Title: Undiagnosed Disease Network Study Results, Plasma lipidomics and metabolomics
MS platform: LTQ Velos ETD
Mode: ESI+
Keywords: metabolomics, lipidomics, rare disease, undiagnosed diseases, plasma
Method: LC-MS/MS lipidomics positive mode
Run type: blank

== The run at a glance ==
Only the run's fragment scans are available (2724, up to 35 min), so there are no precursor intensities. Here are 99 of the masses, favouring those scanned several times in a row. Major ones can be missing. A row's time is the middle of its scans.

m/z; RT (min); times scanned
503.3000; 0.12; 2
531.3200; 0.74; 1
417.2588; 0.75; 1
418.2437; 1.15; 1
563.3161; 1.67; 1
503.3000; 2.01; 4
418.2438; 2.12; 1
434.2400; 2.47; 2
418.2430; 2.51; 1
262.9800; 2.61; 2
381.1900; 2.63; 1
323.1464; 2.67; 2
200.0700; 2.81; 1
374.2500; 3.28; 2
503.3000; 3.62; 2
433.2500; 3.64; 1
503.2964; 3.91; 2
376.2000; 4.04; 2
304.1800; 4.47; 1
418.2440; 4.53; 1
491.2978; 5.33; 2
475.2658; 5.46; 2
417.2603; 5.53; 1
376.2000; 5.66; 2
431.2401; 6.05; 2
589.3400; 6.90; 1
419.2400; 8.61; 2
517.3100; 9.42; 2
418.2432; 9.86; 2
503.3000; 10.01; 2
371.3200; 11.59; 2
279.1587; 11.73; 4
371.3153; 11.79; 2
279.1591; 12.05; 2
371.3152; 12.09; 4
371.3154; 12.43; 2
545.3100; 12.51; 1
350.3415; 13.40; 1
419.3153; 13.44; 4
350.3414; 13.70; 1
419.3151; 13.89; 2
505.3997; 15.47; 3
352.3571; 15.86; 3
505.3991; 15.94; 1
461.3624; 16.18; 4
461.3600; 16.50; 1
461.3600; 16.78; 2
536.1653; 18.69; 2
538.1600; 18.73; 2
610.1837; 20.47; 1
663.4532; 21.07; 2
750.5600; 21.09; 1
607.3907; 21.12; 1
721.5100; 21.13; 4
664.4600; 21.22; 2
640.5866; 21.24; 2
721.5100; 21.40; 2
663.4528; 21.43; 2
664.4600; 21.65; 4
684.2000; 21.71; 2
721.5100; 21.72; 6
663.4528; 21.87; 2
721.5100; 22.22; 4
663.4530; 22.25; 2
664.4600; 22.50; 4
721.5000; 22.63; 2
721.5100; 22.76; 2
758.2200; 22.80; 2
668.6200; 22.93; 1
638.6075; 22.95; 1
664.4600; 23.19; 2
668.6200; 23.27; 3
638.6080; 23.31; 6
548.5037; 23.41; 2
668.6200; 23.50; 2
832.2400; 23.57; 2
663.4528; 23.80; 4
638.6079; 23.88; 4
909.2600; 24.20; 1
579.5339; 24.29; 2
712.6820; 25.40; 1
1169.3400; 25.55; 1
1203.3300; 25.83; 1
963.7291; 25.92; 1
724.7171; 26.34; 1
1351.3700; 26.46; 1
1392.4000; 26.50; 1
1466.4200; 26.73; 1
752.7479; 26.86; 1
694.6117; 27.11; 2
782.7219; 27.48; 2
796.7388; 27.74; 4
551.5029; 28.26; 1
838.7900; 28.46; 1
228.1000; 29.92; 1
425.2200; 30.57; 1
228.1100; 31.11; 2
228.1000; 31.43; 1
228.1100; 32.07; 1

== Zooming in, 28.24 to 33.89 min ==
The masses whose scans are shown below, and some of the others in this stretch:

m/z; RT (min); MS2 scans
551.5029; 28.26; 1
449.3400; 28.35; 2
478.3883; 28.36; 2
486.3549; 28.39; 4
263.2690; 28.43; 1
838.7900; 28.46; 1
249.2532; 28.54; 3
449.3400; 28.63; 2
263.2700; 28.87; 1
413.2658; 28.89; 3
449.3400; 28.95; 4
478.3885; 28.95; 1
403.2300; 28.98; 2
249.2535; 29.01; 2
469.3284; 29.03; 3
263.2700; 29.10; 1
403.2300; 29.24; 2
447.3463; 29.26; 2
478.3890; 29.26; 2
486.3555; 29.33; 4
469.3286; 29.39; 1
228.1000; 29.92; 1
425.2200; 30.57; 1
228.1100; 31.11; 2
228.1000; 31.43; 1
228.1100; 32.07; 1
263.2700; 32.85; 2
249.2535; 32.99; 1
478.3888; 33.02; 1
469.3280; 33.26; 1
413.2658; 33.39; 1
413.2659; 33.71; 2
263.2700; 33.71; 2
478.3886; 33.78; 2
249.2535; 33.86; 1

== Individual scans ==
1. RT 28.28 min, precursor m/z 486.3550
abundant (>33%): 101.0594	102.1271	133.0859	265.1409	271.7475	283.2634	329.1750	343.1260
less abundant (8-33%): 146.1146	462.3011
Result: Fragments with one fitting formula: 133.0859 C6H13O3+, 101.0594 C5H9O2+.

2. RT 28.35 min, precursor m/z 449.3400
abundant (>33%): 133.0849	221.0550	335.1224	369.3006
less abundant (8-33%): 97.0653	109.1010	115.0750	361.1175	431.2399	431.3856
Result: Fragments with one fitting formula: 115.0750 C6H11O2+, 109.1010 C8H13+.

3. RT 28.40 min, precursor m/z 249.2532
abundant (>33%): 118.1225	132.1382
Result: Fragments with one fitting formula: 132.1382 C7H18NO+, 118.1225 C6H16NO+.

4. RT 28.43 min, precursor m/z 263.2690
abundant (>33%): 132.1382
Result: Ion formula probably C14H35N2O2+. Estimated probability 0.74.
Peak assignments: 132.1382 = C7H18NO+

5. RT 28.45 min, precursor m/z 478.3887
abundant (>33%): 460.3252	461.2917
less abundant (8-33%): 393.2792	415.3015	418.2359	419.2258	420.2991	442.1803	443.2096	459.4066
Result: Composition C29H52NO4+; not identified further. A better scan would help confirm this. Some main peaks are unassigned, so the spectrum may be mixed.

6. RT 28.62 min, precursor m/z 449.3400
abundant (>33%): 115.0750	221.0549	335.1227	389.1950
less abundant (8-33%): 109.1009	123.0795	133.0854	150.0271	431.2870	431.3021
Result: Fragments with one fitting formula: 115.0750 C6H11O2+, 109.1009 C8H13+.

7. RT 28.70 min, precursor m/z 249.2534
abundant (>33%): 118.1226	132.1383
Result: Fragments with one fitting formula: 132.1383 C7H18NO+, 118.1226 C6H16NO+.

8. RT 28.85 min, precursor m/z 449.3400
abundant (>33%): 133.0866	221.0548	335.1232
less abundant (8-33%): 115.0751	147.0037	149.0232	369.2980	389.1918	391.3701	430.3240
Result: Fragments with one fitting formula: 115.0751 C6H11O2+.

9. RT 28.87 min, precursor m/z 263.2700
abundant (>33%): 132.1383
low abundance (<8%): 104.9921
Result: Ion formula probably C14H35N2O2+. Estimated probability 0.74.
Peak assignments: 132.1383 = C7H18NO+

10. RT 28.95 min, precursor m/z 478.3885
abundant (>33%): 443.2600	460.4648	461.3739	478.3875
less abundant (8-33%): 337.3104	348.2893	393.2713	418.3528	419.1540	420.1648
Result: Ion formula probably C29H52NO4+. A better scan would help confirm this. Some main peaks are unassigned, so the spectrum may be mixed.

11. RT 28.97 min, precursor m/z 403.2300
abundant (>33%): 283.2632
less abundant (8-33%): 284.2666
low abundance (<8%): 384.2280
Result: Formula candidates: C24H35O3S+, score 0.26.

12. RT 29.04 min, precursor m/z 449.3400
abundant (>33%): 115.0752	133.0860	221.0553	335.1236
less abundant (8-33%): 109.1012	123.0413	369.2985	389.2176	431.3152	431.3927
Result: Fragments with one fitting formula: 133.0860 C6H13O3+, 115.0752 C6H11O2+, 109.1012 C8H13+.

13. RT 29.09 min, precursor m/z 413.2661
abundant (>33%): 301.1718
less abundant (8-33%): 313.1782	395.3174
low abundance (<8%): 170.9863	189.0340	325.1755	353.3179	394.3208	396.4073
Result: Ion formula probably C24H38NaO4+. A better scan would help confirm this. Some main peaks are unassigned, so the spectrum may be mixed.

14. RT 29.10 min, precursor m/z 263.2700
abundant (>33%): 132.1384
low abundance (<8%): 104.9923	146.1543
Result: Ion formula probably C14H35N2O2+. Estimated probability 0.74.
Peak assignments: 132.1384 = C7H18NO+

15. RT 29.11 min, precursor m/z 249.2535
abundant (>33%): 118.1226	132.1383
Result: Fragments with one fitting formula: 132.1383 C7H18NO+, 118.1226 C6H16NO+.

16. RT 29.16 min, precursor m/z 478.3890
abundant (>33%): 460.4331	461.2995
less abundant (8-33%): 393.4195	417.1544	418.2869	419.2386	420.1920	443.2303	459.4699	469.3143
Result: Ion formula probably C29H52NO4+. Some main peaks are unassigned, so the spectrum may be mixed.

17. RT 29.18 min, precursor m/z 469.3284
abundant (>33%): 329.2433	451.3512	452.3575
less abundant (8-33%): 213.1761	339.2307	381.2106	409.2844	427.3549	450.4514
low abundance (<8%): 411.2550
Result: Ion formula probably C28H46NaO4+. A better scan would help confirm this.

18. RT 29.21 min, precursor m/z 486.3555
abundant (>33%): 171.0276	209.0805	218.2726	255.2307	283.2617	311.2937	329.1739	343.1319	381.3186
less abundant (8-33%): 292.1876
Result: Ion formula probably C28H49NNaO4+. This ion alone may not settle the call.

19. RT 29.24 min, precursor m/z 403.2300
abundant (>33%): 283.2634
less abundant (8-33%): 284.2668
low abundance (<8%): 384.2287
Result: Formula candidates: C24H35O3S+, score 0.36.

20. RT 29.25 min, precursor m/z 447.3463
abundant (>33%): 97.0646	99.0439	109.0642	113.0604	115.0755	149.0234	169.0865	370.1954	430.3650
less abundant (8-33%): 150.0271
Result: Likely formula C28H46O4 ([M+H]+, ion C28H47O4+). Estimated probability 0.80.
Peak assignments: 97.0646 = C6H9O+; 99.0439 = C5H7O2+; 109.0642 = C7H9O+; 113.0604 = C6H9O2+; 115.0755 = C6H11O2+; 149.0234 = C8H5O3+; 169.0865 = C9H13O3+

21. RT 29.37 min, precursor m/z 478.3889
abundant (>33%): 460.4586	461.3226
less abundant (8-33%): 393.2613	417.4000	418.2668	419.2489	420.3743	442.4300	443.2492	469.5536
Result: Ion formula probably C29H52NO4+. A better scan would help confirm this. Some main peaks are unassigned, so the spectrum may be mixed.

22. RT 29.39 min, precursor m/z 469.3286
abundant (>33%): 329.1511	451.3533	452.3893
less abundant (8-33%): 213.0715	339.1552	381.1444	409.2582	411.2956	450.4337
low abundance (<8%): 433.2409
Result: Ion formula probably C28H46NaO4+. A better scan would help confirm this.

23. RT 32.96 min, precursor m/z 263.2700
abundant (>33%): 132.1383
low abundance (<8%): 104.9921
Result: Ion formula probably C14H35N2O2+. Estimated probability 0.74.
Peak assignments: 132.1383 = C7H18NO+

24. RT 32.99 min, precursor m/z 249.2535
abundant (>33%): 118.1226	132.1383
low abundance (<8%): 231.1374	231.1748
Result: Fragments with one fitting formula: 132.1383 C7H18NO+, 118.1226 C6H16NO+.

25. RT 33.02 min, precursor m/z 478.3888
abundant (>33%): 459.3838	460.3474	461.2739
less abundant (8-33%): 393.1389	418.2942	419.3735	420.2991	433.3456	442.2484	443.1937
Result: Ion formula probably C29H52NO4+. Some main peaks are unassigned, so the spectrum may be mixed.

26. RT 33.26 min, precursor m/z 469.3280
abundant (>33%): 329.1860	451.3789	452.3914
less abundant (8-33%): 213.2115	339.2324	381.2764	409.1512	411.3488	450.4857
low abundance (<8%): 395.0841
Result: Ion formula probably C28H46NaO4+. This ion alone may not settle the call.

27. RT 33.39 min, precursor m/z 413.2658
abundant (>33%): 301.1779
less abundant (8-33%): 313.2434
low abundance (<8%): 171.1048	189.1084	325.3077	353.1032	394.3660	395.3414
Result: Likely formula C24H38O4 ([M+Na]+, ion C24H38NaO4+). This ion alone may not settle the call. Estimated probability 0.76.
Peak assignments: 301.1779 = C17H26NaO3+

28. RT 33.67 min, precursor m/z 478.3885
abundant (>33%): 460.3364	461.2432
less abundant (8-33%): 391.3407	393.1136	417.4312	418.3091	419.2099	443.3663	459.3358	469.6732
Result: Ion formula probably C29H52NO4+. Some main peaks are unassigned, so the spectrum may be mixed.

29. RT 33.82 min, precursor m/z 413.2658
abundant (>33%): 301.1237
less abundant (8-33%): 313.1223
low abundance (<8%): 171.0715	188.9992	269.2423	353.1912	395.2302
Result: Ion formula probably C24H38NaO4+. This ion alone may not settle the call. Some main peaks are unassigned, so the spectrum may be mixed.

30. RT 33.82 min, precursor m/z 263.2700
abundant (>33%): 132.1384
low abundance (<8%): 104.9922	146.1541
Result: Ion formula probably C14H35N2O2+. Estimated probability 0.74.
Peak assignments: 132.1384 = C7H18NO+

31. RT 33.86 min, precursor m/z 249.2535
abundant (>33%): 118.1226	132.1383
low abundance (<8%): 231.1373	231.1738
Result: Fragments with one fitting formula: 132.1383 C7H18NO+, 118.1226 C6H16NO+.

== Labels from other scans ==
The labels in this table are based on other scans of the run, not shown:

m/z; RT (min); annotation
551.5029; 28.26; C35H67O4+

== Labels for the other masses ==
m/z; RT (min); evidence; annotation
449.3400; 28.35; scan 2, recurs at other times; unlabelled (perhaps background, or a peak's tail)
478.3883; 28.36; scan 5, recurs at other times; probably C29H52NO4+ (the spectrum may be mixed) (perhaps background, or a peak's tail)
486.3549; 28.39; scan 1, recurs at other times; unlabelled (perhaps background, or a peak's tail)
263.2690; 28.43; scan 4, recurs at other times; tentatively C14H35N2O2+ (perhaps background, or a peak's tail)
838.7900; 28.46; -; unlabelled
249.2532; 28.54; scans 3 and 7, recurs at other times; unlabelled (perhaps background, or a peak's tail)
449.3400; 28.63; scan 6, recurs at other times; unlabelled (perhaps background, or a peak's tail)
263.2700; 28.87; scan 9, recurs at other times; tentatively C14H35N2O2+ (perhaps background, or a peak's tail)
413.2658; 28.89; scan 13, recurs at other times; tentatively C24H38NaO4+ (the spectrum may be mixed) (perhaps background, or a peak's tail)
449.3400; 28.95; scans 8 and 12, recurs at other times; unlabelled (perhaps background, or a peak's tail)
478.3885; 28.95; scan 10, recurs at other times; tentatively C29H52NO4+ (the spectrum may be mixed) (perhaps background, or a peak's tail)
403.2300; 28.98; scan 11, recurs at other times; unlabelled (perhaps background, or a peak's tail)
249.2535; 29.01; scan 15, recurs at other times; unlabelled (perhaps background, or a peak's tail)
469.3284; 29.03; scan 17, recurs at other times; tentatively C28H46NaO4+ (perhaps background, or a peak's tail)
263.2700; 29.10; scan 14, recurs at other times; tentatively C14H35N2O2+ (perhaps background, or a peak's tail)
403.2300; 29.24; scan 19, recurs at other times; unlabelled (perhaps background, or a peak's tail)
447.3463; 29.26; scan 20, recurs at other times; probably C28H46O4 [M+H]+ (perhaps background, or a peak's tail)
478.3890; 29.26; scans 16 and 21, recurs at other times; tentatively C29H52NO4+ (the spectrum may be mixed) (perhaps background, or a peak's tail)
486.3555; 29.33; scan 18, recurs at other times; tentatively C28H49NNaO4+ (perhaps background, or a peak's tail)
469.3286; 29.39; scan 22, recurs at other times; tentatively C28H46NaO4+ (perhaps background, or a peak's tail)
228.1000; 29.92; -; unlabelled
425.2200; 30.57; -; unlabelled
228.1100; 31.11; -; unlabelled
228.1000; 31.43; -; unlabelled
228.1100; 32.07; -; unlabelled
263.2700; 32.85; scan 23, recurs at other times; tentatively C14H35N2O2+ (perhaps background, or a peak's tail)
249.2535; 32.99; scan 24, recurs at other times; unlabelled (perhaps background, or a peak's tail)
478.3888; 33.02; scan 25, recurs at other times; tentatively C29H52NO4+ (the spectrum may be mixed) (perhaps background, or a peak's tail)
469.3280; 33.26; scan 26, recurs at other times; tentatively C28H46NaO4+ (perhaps background, or a peak's tail)
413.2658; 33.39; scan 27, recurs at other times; probably C24H38O4 [M+Na]+ (perhaps background, or a peak's tail)
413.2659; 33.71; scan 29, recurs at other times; tentatively C24H38NaO4+ (the spectrum may be mixed) (perhaps background, or a peak's tail)
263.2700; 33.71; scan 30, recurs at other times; tentatively C14H35N2O2+ (perhaps background, or a peak's tail)
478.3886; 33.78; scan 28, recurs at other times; tentatively C29H52NO4+ (the spectrum may be mixed) (perhaps background, or a peak's tail)
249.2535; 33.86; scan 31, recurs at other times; unlabelled (perhaps background, or a peak's tail)